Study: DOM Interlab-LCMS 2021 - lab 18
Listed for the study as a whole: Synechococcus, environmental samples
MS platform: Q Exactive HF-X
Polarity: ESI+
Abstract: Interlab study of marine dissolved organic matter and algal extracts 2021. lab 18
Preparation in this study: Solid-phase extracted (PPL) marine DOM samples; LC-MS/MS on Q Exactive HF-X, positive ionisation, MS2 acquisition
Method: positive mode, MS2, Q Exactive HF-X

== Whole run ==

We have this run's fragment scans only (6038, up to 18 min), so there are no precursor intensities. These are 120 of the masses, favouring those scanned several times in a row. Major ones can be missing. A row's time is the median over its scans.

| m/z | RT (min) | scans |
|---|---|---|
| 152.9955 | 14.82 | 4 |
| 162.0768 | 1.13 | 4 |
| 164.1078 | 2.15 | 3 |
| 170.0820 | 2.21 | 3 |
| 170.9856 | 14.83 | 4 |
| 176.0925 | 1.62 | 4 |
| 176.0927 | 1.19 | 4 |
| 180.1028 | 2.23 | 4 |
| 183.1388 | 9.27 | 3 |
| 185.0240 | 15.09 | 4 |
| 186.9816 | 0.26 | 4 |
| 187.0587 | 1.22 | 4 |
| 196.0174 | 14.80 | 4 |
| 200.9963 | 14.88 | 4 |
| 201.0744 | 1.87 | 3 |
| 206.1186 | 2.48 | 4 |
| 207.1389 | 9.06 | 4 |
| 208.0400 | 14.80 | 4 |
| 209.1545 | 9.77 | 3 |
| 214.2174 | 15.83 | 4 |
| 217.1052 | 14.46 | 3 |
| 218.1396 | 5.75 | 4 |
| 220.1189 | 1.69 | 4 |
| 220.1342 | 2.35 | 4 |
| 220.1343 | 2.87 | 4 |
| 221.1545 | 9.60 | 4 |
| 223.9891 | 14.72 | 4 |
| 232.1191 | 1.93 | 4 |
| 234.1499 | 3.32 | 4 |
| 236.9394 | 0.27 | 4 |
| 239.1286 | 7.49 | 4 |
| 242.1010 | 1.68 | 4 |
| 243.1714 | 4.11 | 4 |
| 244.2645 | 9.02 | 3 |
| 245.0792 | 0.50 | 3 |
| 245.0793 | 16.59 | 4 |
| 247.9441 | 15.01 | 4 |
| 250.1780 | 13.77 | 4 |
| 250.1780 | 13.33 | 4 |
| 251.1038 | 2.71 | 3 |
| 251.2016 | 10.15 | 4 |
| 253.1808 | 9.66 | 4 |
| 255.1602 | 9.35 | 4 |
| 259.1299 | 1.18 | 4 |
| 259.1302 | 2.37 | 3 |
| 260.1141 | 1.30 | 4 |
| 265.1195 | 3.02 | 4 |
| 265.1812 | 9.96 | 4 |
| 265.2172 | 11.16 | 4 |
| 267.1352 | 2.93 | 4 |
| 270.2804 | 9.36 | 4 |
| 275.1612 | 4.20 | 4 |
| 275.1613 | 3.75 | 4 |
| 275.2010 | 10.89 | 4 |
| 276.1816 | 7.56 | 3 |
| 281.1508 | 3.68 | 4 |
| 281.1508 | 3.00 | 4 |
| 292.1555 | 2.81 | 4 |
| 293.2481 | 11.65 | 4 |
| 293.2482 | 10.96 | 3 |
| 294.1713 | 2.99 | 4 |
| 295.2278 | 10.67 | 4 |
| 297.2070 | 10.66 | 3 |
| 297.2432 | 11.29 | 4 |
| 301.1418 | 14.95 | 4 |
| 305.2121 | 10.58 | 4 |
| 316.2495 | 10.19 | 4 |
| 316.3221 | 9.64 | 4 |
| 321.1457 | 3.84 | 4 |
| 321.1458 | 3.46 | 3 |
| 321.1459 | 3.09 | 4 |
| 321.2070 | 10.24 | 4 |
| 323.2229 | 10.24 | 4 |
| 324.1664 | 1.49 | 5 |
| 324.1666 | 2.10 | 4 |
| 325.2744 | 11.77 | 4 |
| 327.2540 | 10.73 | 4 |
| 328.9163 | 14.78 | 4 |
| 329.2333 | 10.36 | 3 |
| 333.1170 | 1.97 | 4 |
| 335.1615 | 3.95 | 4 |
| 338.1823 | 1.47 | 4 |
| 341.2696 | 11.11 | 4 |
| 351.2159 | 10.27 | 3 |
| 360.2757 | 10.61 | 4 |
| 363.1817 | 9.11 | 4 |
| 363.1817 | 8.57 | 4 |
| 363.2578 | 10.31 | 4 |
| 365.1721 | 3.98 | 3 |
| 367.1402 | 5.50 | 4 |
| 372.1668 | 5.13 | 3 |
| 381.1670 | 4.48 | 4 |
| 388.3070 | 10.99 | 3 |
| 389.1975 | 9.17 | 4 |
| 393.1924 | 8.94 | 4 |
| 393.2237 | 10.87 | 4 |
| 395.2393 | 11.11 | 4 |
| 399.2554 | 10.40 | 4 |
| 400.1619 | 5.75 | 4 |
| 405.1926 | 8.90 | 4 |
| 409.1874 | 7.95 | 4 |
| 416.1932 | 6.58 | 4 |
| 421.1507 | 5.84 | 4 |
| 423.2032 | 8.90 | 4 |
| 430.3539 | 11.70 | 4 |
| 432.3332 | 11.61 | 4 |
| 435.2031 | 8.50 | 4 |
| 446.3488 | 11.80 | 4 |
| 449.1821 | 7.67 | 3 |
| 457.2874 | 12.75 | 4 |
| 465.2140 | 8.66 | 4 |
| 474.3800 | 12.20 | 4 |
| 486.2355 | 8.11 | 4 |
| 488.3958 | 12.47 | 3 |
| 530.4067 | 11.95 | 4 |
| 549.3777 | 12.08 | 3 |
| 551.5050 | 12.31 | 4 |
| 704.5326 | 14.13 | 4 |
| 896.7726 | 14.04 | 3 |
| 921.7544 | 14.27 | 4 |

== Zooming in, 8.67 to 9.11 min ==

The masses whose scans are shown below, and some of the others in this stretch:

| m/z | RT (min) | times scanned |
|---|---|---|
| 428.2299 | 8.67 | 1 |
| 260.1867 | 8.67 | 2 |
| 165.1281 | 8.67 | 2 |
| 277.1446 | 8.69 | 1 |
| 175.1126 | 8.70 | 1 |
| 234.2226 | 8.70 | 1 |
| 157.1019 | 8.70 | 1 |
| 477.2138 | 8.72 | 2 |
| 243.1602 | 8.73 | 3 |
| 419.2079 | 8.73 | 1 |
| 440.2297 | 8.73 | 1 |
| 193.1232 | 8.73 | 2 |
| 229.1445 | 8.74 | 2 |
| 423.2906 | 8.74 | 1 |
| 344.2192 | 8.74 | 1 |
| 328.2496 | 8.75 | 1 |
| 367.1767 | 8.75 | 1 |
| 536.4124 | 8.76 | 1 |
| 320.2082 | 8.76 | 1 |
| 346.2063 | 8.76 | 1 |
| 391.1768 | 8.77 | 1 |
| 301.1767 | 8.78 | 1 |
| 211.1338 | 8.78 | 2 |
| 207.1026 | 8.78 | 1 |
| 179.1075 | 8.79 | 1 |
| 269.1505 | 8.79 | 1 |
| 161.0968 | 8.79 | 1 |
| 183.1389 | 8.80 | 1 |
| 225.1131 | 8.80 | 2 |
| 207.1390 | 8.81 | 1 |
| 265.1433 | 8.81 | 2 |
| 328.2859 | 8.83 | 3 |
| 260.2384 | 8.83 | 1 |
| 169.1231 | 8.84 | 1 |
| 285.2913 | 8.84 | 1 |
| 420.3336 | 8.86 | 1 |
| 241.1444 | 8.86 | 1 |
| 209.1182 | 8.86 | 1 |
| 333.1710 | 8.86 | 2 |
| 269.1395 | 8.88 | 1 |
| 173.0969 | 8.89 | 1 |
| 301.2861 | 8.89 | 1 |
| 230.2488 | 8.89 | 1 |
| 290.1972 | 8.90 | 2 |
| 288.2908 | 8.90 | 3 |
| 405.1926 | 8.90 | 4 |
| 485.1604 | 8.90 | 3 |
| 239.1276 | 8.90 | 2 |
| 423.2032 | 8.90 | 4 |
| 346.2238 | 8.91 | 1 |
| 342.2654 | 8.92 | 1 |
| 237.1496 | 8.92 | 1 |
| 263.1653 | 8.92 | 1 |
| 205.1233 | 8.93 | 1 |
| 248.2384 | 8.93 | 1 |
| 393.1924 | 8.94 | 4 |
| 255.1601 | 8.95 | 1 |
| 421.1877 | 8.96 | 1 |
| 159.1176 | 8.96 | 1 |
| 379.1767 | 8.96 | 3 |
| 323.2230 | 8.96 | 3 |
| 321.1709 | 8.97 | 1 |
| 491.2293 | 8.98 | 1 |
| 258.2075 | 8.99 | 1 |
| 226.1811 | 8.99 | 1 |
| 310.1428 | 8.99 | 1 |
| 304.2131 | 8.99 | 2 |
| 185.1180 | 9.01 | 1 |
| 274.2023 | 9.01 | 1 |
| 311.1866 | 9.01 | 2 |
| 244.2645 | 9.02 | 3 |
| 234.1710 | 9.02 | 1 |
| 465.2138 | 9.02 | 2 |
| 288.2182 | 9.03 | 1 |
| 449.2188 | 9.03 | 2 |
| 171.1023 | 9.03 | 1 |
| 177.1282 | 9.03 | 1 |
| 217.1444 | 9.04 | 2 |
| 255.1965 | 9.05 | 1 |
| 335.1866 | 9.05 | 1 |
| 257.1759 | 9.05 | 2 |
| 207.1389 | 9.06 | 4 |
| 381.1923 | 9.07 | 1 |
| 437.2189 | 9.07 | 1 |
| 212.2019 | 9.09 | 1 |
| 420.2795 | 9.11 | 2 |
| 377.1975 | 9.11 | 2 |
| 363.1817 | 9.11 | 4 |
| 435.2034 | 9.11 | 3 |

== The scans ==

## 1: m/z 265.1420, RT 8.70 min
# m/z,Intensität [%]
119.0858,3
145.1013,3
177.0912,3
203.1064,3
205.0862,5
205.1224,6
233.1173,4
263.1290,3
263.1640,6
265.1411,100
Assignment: Ion formula probably C13H22NaO4+. Confidence 0.56.
Peak formulas, by exact mass:
- 119.0858 C9H11+
- 145.1013 C11H13+
- 177.0912 C11H13O2+
- 205.1224 C13H17O2+
- 265.1411 C13H22NaO4+ (precursor)

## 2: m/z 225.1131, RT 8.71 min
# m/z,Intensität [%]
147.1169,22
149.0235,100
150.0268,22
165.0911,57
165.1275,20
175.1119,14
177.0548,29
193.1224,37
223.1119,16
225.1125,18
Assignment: Ion formula probably C12H17O4+.

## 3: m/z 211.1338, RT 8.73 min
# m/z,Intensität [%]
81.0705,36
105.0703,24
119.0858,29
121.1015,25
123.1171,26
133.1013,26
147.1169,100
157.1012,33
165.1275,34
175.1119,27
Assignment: The ion is C12H19O3+. Confidence 1.00.
Peak formulas, by exact mass:
- 81.0705 C6H9+
- 105.0703 C8H9+
- 119.0858 C9H11+ (C3H8O3 lost)
- 121.1015 C9H13+ (C3H6O3 lost)
- 123.1171 C9H15+ (C3H4O3 lost)
- 133.1013 C10H13+ (C2H6O3 lost)
- 147.1169 C11H15+ (CH2O2 + H2O lost)
- 157.1012 C12H13+ (3 H2O lost)
- 165.1275 C11H17O+ (CH2O2 lost)
- 175.1119 C12H15O+ (2 H2O lost)

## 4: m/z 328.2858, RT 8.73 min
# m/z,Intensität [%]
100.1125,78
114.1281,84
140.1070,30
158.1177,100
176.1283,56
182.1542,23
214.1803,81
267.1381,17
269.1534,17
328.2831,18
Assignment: Ion formula probably C19H38NO3+. Confidence 0.89.
Peak formulas, by exact mass:
- 100.1125 C6H14N+
- 114.1281 C7H16N+
- 140.1070 C8H14NO+
- 158.1177 C8H16NO2+
- 176.1283 C8H18NO3+
- 182.1542 C11H20NO+
- 214.1803 C12H24NO2+
- 328.2831 C19H38NO3+ (precursor)

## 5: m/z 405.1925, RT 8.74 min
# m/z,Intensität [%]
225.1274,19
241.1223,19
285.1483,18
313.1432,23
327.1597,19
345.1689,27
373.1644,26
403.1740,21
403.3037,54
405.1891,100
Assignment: C22H29O7+; most likely C22H28O7 as [M+H]+. No structure assigned. Confidence 0.92.
Peak formulas, by exact mass:
- 225.1274 C16H17O+
- 241.1223 C16H17O2+
- 285.1483 C18H21O3+
- 313.1432 C19H21O4+ (C3H8O3 lost)
- 327.1597 C20H23O4+ (C2H6O3 lost)
- 345.1689 C20H25O5+ (C2H4O2 lost)
- 373.1644 C21H25O6+ (CH4O lost)
- 405.1891 C22H29O7+ (precursor)
Ranked candidates for C22H28O7 [M+H]+:
- COC(=O)C1CC(OC)C(=O)C2C1(C)CCC1C(=O)OC(c3ccoc3)CC12C 0.42
- none of these 0.58

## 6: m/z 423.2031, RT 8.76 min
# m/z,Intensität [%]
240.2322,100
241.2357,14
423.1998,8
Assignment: C22H31O8+; most likely C22H30O8 as [M+H]+. No structure assigned. Much of the strong signal is not assigned to this ion.

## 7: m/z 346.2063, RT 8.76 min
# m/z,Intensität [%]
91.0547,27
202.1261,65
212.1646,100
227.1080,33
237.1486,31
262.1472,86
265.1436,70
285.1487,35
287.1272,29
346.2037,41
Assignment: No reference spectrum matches. Formula: undetermined. By mass alone: 91.0547 C7H7+. Possible markers: 91.0547 (benzyl or tropylium).

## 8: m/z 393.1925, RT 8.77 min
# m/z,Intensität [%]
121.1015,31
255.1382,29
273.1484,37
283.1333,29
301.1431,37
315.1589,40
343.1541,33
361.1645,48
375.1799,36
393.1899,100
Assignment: C21H29O7+; most likely C21H28O7 as [M+H]+. No structure assigned. Confidence 0.83.
Peak formulas, by exact mass:
- 121.1015 C9H13+
- 255.1382 C17H19O2+
- 273.1484 C17H21O3+
- 283.1333 C18H19O3+
- 301.1431 C18H21O4+ (C3H8O3 lost)
- 315.1589 C19H23O4+ (C2H6O3 lost)
- 343.1541 C20H23O5+
- 361.1645 C20H25O6+ (CH4O lost)
- 375.1799 C21H27O6+ (H2O lost)
- 393.1899 C21H29O7+ (precursor)

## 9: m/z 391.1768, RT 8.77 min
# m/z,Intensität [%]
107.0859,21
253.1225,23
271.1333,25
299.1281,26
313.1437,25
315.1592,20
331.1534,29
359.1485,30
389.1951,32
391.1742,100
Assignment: C21H27O7+; most likely C21H26O7 as [M+H]+. No structure assigned. Confidence 1.00.
Peak formulas, by exact mass:
- 107.0859 C8H11+
- 253.1225 C17H17O2+
- 271.1333 C17H19O3+
- 299.1281 C18H19O4+ (C3H8O3 lost)
- 313.1437 C19H21O4+ (C2H6O3 lost)
- 315.1592 C19H23O4+ (C2H4O3 lost)
- 331.1534 C19H23O5+ (C2H4O2 lost)
- 359.1485 C20H23O6+ (CH4O lost)
- 391.1742 C21H27O7+ (precursor)
Ranked candidates for C21H26O7 [M+H]+:
- Salvinorin B, COC(=O)C1CC(O)C(=O)C2C1(C)CCC1C(=O)OC(c3ccoc3)CC12C 0.49
- COC1(C2=CC(=O)OC2O)CC2(C)C(C)CC3OC(=O)C4=CCCC2(O1)C43C 0.05
- COC1C(=O)C=C(C)C2CC3OC(=O)CC4C(C)C(=O)C5(O)OCC34C5C21C 0.04
- none of these 0.42

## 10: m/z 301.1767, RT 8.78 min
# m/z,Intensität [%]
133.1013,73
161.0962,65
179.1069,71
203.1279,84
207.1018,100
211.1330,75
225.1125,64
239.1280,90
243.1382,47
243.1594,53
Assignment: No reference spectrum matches. Ranked ion formulas (unconfirmed): C14H25N2O5+, score 0.34. By mass alone: 133.1013 C10H13+.

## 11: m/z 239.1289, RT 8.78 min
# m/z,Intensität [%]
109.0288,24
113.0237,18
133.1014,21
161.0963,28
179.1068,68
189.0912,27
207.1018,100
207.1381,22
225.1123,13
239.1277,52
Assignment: The ion is C13H19O4+. Confidence 1.00.
Peak formulas, by exact mass:
- 109.0288 C6H5O2+
- 113.0237 C5H5O3+
- 133.1014 C10H13+
- 161.0963 C11H13O+ (C2H6O3 lost)
- 179.1068 C11H15O2+ (C2H4O2 lost)
- 189.0912 C12H13O2+
- 207.1018 C12H15O3+ (CH4O lost)
- 225.1123 C12H17O4+ (CH2 lost)
- 239.1277 C13H19O4+ (precursor)

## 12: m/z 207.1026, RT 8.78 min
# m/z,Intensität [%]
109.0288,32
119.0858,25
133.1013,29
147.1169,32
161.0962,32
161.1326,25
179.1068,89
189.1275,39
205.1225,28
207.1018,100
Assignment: The ion is C12H15O3+. Confidence 1.00.
Peak formulas, by exact mass:
- 109.0288 C6H5O2+ (C6H10O lost)
- 119.0858 C9H11+ (C3H4O3 lost)
- 133.1013 C10H13+ (C2H2O3 lost)
- 161.0962 C11H13O+ (CH2O2 lost)
- 179.1068 C11H15O2+ (CO lost)
- 207.1018 C12H15O3+ (precursor)

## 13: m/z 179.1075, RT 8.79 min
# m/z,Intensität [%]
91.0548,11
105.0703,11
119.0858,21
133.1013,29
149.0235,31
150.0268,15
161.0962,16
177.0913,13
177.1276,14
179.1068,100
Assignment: The ion is C11H15O2+. Confidence 1.00.
Peak formulas, by exact mass:
- 91.0548 C7H7+ (C4H8O2 lost)
- 105.0703 C8H9+ (C3H6O2 lost)
- 119.0858 C9H11+ (C2H4O2 lost)
- 133.1013 C10H13+ (CH2O2 lost)
- 161.0962 C11H13O+ (H2O lost)
- 179.1068 C11H15O2+ (precursor)

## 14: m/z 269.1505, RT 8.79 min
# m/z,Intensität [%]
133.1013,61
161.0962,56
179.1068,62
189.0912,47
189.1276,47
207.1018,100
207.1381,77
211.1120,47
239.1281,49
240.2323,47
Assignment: Ion formula probably C13H21N2O4+. The call may need more than this one scan. Confidence 0.64.
Peak formulas, by exact mass:
- 133.1013 C10H13+
- 161.0962 C11H13O+
- 179.1068 C11H15O2+ (C2H6N2O2 lost)
- 189.0912 C12H13O2+
- 207.1018 C12H15O3+ (CH6N2O lost)

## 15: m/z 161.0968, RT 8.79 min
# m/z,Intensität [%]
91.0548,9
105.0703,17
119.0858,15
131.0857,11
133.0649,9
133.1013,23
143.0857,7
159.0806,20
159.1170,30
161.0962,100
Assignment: The ion is C11H13O+. Confidence 1.00.
Peak formulas, by exact mass:
- 91.0548 C7H7+ (C4H6O lost)
- 105.0703 C8H9+ (C3H4O lost)
- 119.0858 C9H11+ (C2H2O lost)
- 131.0857 C10H11+ (CH2O lost)
- 133.0649 C9H9O+ (C2H4 lost)
- 133.1013 C10H13+ (CO lost)
- 143.0857 C11H11+ (H2O lost)
- 161.0962 C11H13O+ (precursor)

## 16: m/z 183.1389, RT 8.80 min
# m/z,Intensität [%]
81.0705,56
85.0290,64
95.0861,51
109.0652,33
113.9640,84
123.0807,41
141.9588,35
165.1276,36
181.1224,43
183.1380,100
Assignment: C11H19O2+; most likely C11H18O2 as [M+H]+. No structure assigned. Confidence 0.71.
Peak formulas, by exact mass:
- 81.0705 C6H9+
- 85.0290 C4H5O2+ (C7H14 lost)
- 95.0861 C7H11+ (C4H8O2 lost)
- 109.0652 C7H9O+ (C4H10O lost)
- 123.0807 C8H11O+ (C3H8O lost)
- 165.1276 C11H17O+ (H2O lost)
- 183.1380 C11H19O2+ (precursor)

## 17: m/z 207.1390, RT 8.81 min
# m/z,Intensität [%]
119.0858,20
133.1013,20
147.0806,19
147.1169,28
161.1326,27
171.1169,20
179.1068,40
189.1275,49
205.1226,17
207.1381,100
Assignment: The ion is C13H19O2+. Confidence 1.00.
Peak formulas, by exact mass:
- 119.0858 C9H11+ (C4H8O2 lost)
- 133.1013 C10H13+ (C3H6O2 lost)
- 147.0806 C10H11O+ (C3H8O lost)
- 147.1169 C11H15+ (C2H4O2 lost)
- 161.1326 C12H17+ (CH2O2 lost)
- 171.1169 C13H15+ (2 H2O lost)
- 179.1068 C11H15O2+ (C2H4 lost)
- 189.1275 C13H17O+ (H2O lost)
- 207.1381 C13H19O2+ (precursor)

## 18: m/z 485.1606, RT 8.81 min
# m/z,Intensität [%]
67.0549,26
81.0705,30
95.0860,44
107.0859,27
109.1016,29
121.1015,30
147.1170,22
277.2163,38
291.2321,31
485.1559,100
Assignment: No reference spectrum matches. Formula: undetermined. By mass alone: 147.1170 C11H15+, 121.1015 C9H13+, 109.1016 C8H13+, 107.0859 C8H11+, 95.0860 C7H11+, 81.0705 C6H9+, 67.0549 C5H7+.

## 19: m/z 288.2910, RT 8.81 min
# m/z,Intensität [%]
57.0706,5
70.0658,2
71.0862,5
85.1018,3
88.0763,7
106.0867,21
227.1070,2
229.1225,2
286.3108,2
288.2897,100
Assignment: The ion is C17H38NO2+. Confidence 0.98.
Peak formulas, by exact mass:
- 57.0706 C4H9+
- 70.0658 C4H8N+
- 71.0862 C5H11+
- 85.1018 C6H13+
- 88.0763 C4H10NO+
- 106.0867 C4H12NO2+
- 288.2897 C17H38NO2+ (precursor)
Ranked candidates for C17H34O2 [M+NH4]+:
- Methyl hexadecanoate, CCCCCCCCCCCCCCCC(=O)OC 0.24
- FA 17:0, CCCCCCCCCCCCCCCCC(=O)O 0.10
- none of these 0.66

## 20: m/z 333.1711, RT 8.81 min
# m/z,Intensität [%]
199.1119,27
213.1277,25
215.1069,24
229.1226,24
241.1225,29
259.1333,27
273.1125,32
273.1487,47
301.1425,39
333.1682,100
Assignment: The ion is C19H25O5+. Confidence 0.99.
Peak formulas, by exact mass:
- 199.1119 C14H15O+
- 213.1277 C15H17O+
- 215.1069 C14H15O2+
- 229.1226 C15H17O2+
- 241.1225 C16H17O2+ (C3H8O3 lost)
- 259.1333 C16H19O3+ (C3H6O2 lost)
- 273.1125 C16H17O4+ (C3H8O lost)
- 273.1487 C17H21O3+ (C2H4O2 lost)
- 301.1425 C18H21O4+ (CH4O lost)
- 333.1682 C19H25O5+ (precursor)

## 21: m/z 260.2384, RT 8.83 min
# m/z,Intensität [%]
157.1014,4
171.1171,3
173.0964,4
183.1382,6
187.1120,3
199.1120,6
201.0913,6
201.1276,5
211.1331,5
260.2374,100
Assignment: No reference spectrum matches. Formula: undetermined.

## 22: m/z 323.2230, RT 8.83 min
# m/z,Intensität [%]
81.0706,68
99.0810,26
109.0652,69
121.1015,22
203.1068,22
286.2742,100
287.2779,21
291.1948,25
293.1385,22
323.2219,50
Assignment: The ion is C19H31O4+. Confidence 1.00.
Peak formulas, by exact mass:
- 81.0706 C6H9+
- 99.0810 C6H11O+
- 109.0652 C7H9O+
- 121.1015 C9H13+
- 291.1948 C18H27O3+ (CH4O lost)
- 323.2219 C19H31O4+ (precursor)

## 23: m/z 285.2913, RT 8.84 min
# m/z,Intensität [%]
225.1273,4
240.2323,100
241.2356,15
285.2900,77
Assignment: [M+H]+ of C17H36N2O; a weak lead is N-[3-(Dimethylamino)propyl]dodecanamide, CCCCCCCCCCCC(=O)NCCCN(C)C or something close to it. Confidence 0.63. Likely class: Fatty Acyls.
Peak formulas, by exact mass:
- 240.2323 C15H30NO+ (C2H7N lost)
- 285.2900 C17H37N2O+ (precursor)

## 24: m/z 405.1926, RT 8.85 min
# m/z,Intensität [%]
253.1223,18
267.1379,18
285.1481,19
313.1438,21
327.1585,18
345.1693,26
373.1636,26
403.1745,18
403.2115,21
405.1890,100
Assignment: Appears at about the same time as scan 6, and together they fit one molecule, C22H30O8, as [M+H]+ there and [M+H-H2O]+ here. That would make the ion C22H29O7+.
Peak formulas, by exact mass:
- 253.1223 C17H17O2+
- 267.1379 C18H19O2+
- 285.1481 C18H21O3+
- 313.1438 C19H21O4+ (C3H8O3 lost)
- 327.1585 C20H23O4+ (C2H6O3 lost)
- 345.1693 C20H25O5+ (C2H4O2 lost)
- 373.1636 C21H25O6+ (CH4O lost)
- 405.1890 C22H29O7+ (precursor)

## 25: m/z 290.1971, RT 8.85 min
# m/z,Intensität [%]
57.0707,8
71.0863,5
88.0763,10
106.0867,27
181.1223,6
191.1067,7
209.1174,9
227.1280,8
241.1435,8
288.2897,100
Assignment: The ion is C14H28NO5+. Much of the strong signal is not assigned to this ion.

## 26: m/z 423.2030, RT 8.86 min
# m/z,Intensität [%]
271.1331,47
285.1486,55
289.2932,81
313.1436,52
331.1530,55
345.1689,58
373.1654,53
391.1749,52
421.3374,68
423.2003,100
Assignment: Ion formula probably C22H31O8+. Confidence 0.85.
Peak formulas, by exact mass:
- 271.1331 C17H19O3+
- 285.1486 C18H21O3+
- 313.1436 C19H21O4+
- 331.1530 C19H23O5+ (C3H8O3 lost)
- 345.1689 C20H25O5+ (C2H6O3 lost)
- 373.1654 C21H25O6+
- 391.1749 C21H27O7+ (CH4O lost)
- 423.2003 C22H31O8+ (precursor)

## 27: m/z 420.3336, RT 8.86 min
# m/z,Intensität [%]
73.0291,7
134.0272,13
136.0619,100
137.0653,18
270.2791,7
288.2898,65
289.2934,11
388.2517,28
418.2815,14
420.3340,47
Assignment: Ion formula probably C22H46NO6+. This scan alone may not settle the call.

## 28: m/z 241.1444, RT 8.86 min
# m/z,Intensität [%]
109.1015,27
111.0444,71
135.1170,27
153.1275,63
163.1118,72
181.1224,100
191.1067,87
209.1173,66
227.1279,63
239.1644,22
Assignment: C13H21O4+; most likely C13H20O4 as [M+H]+. No structure assigned. Confidence 0.70.
Peak formulas, by exact mass:
- 109.1015 C8H13+
- 111.0444 C6H7O2+
- 135.1170 C10H15+
- 153.1275 C10H17O+ (C3H4O3 lost)
- 163.1118 C11H15O+ (C2H6O3 lost)
- 181.1224 C11H17O2+ (C2H4O2 lost)
- 191.1067 C12H15O2+
- 209.1173 C12H17O3+ (CH4O lost)
- 227.1279 C12H19O4+ (CH2 lost)
Ranked candidates for C13H20O4 [M+H]+:
- methyl 7-(3-hydroxy-5-oxocyclopenten-1-yl)heptanoate, COC(=O)CCCCCCC1=CC(O)CC1=O 0.09
- methyl 7-(2,5-dioxocyclopentyl)heptanoate, COC(=O)CCCCCCC1C(=O)CCC1=O 0.09
- methyl 7-(2-methyl-5-oxo-2H-furan-4-yl)heptanoate, COC(=O)CCCCCCC1=CC(C)OC1=O 0.04
- methyl 7-(4-hydroxy-5-oxocyclopenten-1-yl)heptanoate, COC(=O)CCCCCCC1=CCC(O)C1=O 0.04
- none of these 0.74

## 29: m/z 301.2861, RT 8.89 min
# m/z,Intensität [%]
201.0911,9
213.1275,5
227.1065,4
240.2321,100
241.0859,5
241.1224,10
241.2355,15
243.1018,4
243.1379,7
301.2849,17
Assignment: C17H37N2O2+; most likely C17H36N2O2 as [M+H]+. No structure assigned. Confidence 0.77.
Peak formulas, by exact mass:
- 240.2321 C15H30NO+ (C2H7NO lost)
- 301.2849 C17H37N2O2+ (precursor)

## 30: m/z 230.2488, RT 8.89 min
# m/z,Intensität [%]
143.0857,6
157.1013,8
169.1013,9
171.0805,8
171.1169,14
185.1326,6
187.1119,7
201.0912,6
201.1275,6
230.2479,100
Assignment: Ion formula probably C14H32NO+.

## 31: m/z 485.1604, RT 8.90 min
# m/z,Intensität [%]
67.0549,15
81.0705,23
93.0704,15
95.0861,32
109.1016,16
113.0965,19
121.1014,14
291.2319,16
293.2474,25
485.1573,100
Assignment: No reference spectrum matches. Formula: undetermined. By mass alone: 121.1014 C9H13+, 109.1016 C8H13+, 95.0861 C7H11+, 93.0704 C7H9+, 81.0705 C6H9+, 67.0549 C5H7+.

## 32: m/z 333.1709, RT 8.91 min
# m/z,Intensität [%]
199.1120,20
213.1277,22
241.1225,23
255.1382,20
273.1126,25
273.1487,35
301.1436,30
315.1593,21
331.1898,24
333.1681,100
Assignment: C19H25O5+; most likely C19H24O5 as [M+H]+. No structure assigned. Confidence 0.85.
Peak formulas, by exact mass:
- 199.1120 C14H15O+
- 213.1277 C15H17O+
- 241.1225 C16H17O2+ (C3H8O3 lost)
- 255.1382 C17H19O2+ (C2H6O3 lost)
- 273.1126 C16H17O4+ (C3H8O lost)
- 273.1487 C17H21O3+ (C2H4O2 lost)
- 301.1436 C18H21O4+ (CH4O lost)
- 315.1593 C19H23O4+ (H2O lost)
- 333.1681 C19H25O5+ (precursor)

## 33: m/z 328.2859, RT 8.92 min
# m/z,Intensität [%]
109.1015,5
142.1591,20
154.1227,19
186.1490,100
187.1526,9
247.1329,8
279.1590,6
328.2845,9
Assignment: Ion formula probably C19H38NO3+. Confidence 0.88.
Peak formulas, by exact mass:
- 109.1015 C8H13+
- 142.1591 C9H20N+
- 154.1227 C9H16NO+
- 186.1490 C10H20NO2+
- 328.2845 C19H38NO3+ (precursor)

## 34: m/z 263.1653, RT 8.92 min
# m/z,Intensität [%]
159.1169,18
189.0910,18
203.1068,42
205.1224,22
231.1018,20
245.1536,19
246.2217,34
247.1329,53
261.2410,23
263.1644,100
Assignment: C16H23O3+; most likely C16H22O3 as [M+H]+. No structure assigned. Confidence 0.89.
Peak formulas, by exact mass:
- 159.1169 C12H15+
- 189.0910 C12H13O2+ (C4H10O lost)
- 203.1068 C13H15O2+ (C3H8O lost)
- 205.1224 C13H17O2+ (C3H6O lost)
- 245.1536 C16H21O2+ (H2O lost)
- 247.1329 C15H19O3+ (CH4 lost)
- 263.1644 C16H23O3+ (precursor)

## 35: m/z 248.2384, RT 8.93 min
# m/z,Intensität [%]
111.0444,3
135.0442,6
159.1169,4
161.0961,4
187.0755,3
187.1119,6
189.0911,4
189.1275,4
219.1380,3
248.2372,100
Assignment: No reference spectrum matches. Formula: undetermined.

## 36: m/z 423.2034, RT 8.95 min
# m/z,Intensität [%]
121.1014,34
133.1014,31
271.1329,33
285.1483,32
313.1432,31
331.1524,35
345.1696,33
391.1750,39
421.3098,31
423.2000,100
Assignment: Ion formula probably C22H31O8+. Confidence 0.81.
Peak formulas, by exact mass:
- 121.1014 C9H13+
- 133.1014 C10H13+
- 271.1329 C17H19O3+
- 285.1483 C18H21O3+
- 313.1432 C19H21O4+
- 345.1696 C20H25O5+ (C2H6O3 lost)
- 391.1750 C21H27O7+ (CH4O lost)
- 423.2000 C22H31O8+ (precursor)

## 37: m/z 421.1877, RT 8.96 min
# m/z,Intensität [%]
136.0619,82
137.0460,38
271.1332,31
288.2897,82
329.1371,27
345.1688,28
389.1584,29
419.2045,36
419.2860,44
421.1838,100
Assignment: Ion formula probably C22H29O8+. Confidence 0.56.
Peak formulas, by exact mass:
- 271.1332 C17H19O3+
- 329.1371 C19H21O5+ (C3H8O3 lost)
- 345.1688 C20H25O5+ (C2H4O3 lost)
- 389.1584 C21H25O7+ (CH4O lost)
- 421.1838 C22H29O8+ (precursor)

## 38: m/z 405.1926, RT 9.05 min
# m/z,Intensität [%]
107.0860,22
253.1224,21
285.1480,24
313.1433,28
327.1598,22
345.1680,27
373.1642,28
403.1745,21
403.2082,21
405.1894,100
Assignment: This mass peaks at the same time as that of scan 6, and together they fit one molecule, C22H30O8, as [M+H]+ there and [M+H-H2O]+ here. That would make the ion C22H29O7+.
Peak formulas, by exact mass:
- 107.0860 C8H11+
- 253.1224 C17H17O2+
- 285.1480 C18H21O3+
- 313.1433 C19H21O4+ (C3H8O3 lost)
- 327.1598 C20H23O4+ (C2H6O3 lost)
- 373.1642 C21H25O6+ (CH4O lost)
- 405.1894 C22H29O7+ (precursor)
Ranked candidates for C22H28O7 [M+H]+:
- COC(=O)C1CC(OC)C(=O)C2C1(C)CCC1C(=O)OC(c3ccoc3)CC12C 0.30
- COC(=O)C1C2C3(C=CC(OC)C2(C)C(=O)O3)C2CCC3(OC)CC12CC31CO1 0.11
- none of these 0.59

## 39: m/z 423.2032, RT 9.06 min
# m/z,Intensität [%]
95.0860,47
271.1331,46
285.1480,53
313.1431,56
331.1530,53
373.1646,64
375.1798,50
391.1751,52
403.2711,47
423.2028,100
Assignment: Ion formula probably C22H31O8+. Confidence 0.81.
Peak formulas, by exact mass:
- 95.0860 C7H11+
- 271.1331 C17H19O3+
- 285.1480 C18H21O3+
- 313.1431 C19H21O4+
- 331.1530 C19H23O5+ (C3H8O3 lost)
- 373.1646 C21H25O6+
- 375.1798 C21H27O6+ (CH4O2 lost)
- 391.1751 C21H27O7+ (CH4O lost)
- 423.2028 C22H31O8+ (precursor)

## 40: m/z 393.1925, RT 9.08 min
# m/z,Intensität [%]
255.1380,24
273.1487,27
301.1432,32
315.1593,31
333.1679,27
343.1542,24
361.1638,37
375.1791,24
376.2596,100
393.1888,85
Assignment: Ion formula probably C21H29O7+. Confidence 0.86.
Peak formulas, by exact mass:
- 255.1380 C17H19O2+
- 273.1487 C17H21O3+
- 301.1432 C18H21O4+ (C3H8O3 lost)
- 315.1593 C19H23O4+ (C2H6O3 lost)
- 343.1542 C20H23O5+
- 361.1638 C20H25O6+ (CH4O lost)
- 375.1791 C21H27O6+ (H2O lost)
- 393.1888 C21H29O7+ (precursor)

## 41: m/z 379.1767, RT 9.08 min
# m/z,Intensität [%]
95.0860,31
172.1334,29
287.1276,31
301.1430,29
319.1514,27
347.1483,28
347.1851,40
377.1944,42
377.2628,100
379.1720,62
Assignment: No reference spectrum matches. Formula: undetermined. By mass alone: 95.0860 C7H11+.

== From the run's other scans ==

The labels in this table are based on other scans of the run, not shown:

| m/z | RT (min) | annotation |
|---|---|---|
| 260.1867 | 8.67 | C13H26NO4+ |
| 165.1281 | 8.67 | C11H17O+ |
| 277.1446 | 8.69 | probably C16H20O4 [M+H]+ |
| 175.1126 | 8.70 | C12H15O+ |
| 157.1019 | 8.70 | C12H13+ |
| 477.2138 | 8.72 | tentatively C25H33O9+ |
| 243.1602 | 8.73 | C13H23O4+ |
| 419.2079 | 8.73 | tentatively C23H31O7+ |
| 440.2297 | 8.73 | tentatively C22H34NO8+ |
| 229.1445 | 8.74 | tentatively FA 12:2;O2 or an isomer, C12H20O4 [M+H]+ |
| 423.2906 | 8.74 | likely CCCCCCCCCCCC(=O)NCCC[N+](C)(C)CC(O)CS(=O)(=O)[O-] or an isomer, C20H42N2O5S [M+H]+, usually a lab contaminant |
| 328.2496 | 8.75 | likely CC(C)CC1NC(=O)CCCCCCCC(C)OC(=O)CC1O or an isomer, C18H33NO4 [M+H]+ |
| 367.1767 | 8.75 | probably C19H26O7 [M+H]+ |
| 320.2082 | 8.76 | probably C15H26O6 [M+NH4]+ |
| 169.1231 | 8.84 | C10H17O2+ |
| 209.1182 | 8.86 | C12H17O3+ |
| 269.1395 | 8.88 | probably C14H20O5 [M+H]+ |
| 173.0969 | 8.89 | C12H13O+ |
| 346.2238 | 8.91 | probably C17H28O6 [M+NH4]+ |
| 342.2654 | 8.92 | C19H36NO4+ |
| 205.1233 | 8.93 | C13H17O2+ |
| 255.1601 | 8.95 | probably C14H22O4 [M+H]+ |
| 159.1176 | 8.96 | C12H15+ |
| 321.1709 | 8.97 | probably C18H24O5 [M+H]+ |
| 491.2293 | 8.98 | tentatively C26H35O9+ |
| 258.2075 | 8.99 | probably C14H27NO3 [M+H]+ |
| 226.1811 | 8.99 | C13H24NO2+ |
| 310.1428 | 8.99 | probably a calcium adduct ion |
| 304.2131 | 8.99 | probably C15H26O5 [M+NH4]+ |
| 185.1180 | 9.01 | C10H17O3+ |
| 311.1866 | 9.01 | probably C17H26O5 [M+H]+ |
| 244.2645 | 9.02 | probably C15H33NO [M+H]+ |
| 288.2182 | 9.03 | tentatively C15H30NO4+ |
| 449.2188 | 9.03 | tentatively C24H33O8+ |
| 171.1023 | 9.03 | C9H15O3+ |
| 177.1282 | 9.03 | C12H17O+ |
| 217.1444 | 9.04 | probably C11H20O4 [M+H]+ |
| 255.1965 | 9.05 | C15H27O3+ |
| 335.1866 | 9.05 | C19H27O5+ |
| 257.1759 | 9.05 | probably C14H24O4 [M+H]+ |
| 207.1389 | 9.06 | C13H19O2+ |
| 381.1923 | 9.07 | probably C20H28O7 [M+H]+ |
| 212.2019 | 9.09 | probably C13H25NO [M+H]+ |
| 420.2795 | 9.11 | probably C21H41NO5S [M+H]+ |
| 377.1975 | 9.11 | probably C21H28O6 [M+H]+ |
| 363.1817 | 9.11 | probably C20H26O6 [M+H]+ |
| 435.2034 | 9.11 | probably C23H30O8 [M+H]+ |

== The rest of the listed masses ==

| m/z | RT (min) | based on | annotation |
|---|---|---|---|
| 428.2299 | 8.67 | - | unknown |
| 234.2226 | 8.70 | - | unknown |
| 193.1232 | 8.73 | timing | probably [M+H-2H2O]+ of the molecule that gives 229.1445 (tentatively FA 12:2;O2 or an isomer) |
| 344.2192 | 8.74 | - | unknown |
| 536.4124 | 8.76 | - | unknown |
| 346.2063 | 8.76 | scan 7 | unknown |
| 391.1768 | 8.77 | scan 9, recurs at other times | probably C21H26O7 [M+H]+ (perhaps background, or a peak's tail) |
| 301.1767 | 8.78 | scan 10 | unknown |
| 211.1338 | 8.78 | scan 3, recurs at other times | C12H19O3+ (perhaps background, or a peak's tail) |
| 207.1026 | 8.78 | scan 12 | C12H15O3+ |
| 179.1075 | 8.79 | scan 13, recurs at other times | C11H15O2+ (perhaps background, or a peak's tail) |
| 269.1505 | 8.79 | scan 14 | tentatively C13H21N2O4+ |
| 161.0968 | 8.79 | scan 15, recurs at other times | C11H13O+ (perhaps background, or a peak's tail) |
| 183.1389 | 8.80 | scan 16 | probably C11H18O2 [M+H]+ |
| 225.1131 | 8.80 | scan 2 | tentatively C12H17O4+ |
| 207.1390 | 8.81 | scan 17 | C13H19O2+ |
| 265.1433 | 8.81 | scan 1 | tentatively C13H22NaO4+ |
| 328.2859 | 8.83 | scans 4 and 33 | tentatively C19H38NO3+ |
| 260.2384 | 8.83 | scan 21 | unknown |
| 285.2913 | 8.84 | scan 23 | tentatively N-[3-(Dimethylamino)propyl]dodecanamide or an isomer, C17H36N2O [M+H]+, usually a lab contaminant |
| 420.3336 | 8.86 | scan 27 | tentatively C22H46NO6+ |
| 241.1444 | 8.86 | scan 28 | probably C13H20O4 [M+H]+ |
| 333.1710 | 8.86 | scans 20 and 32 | probably C19H24O5 [M+H]+ |
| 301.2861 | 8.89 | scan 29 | probably C17H36N2O2 [M+H]+ |
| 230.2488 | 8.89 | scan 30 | tentatively C14H32NO+ |
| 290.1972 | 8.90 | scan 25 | probably C14H28NO5+ (the spectrum may be mixed) |
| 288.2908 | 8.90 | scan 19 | C17H38NO2+ |
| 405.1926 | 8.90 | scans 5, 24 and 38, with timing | probably [M+H-H2O]+ of the molecule that gives 423.2032 (C22H30O8) |
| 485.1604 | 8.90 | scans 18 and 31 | unknown |
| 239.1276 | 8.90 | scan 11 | C13H19O4+ |
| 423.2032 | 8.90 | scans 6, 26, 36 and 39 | probably C22H30O8 [M+H]+ (the spectrum may be mixed) |
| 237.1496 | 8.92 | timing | probably [M+H-H2O]+ of the molecule that gives 255.1601 (C14H22O4) |
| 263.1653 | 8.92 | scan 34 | probably C16H22O3 [M+H]+ |
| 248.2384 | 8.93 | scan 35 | unknown |
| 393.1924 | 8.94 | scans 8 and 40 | probably C21H28O7 [M+H]+ |
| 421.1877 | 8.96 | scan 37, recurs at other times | tentatively C22H29O8+ (perhaps background, or a peak's tail) |
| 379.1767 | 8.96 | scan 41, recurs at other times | unknown (perhaps background, or a peak's tail) |
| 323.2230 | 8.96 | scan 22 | C19H31O4+ |
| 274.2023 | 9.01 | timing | probably [M+NH4]+ of the molecule that gives 257.1759 (C14H24O4) |
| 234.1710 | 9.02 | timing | probably [M+NH4]+ of the molecule that gives 217.1444 (C11H20O4) |
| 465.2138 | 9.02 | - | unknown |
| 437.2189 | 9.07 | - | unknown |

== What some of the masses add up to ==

- At 8.74 min, 2 masses probably come from one molecule, tentatively FA 12:2;O2 or an isomer (C12H20O4): 229.1445 [M+H]+ and 193.1232 [M+H-2H2O]+.
- At 8.90 min, 2 masses probably come from one molecule, C22H30O8: 423.2032 [M+H]+ and 405.1926 [M+H-H2O]+.
- At 8.95 min, 2 masses probably come from one molecule, C14H22O4: 255.1601 [M+H]+ and 237.1496 [M+H-H2O]+.
- At 9.04 min, 2 masses probably come from one molecule, C11H20O4: 217.1444 [M+H]+ and 234.1710 [M+NH4]+.
- At 9.05 min, 2 masses probably come from one molecule, C14H24O4: 257.1759 [M+H]+ and 274.2023 [M+NH4]+.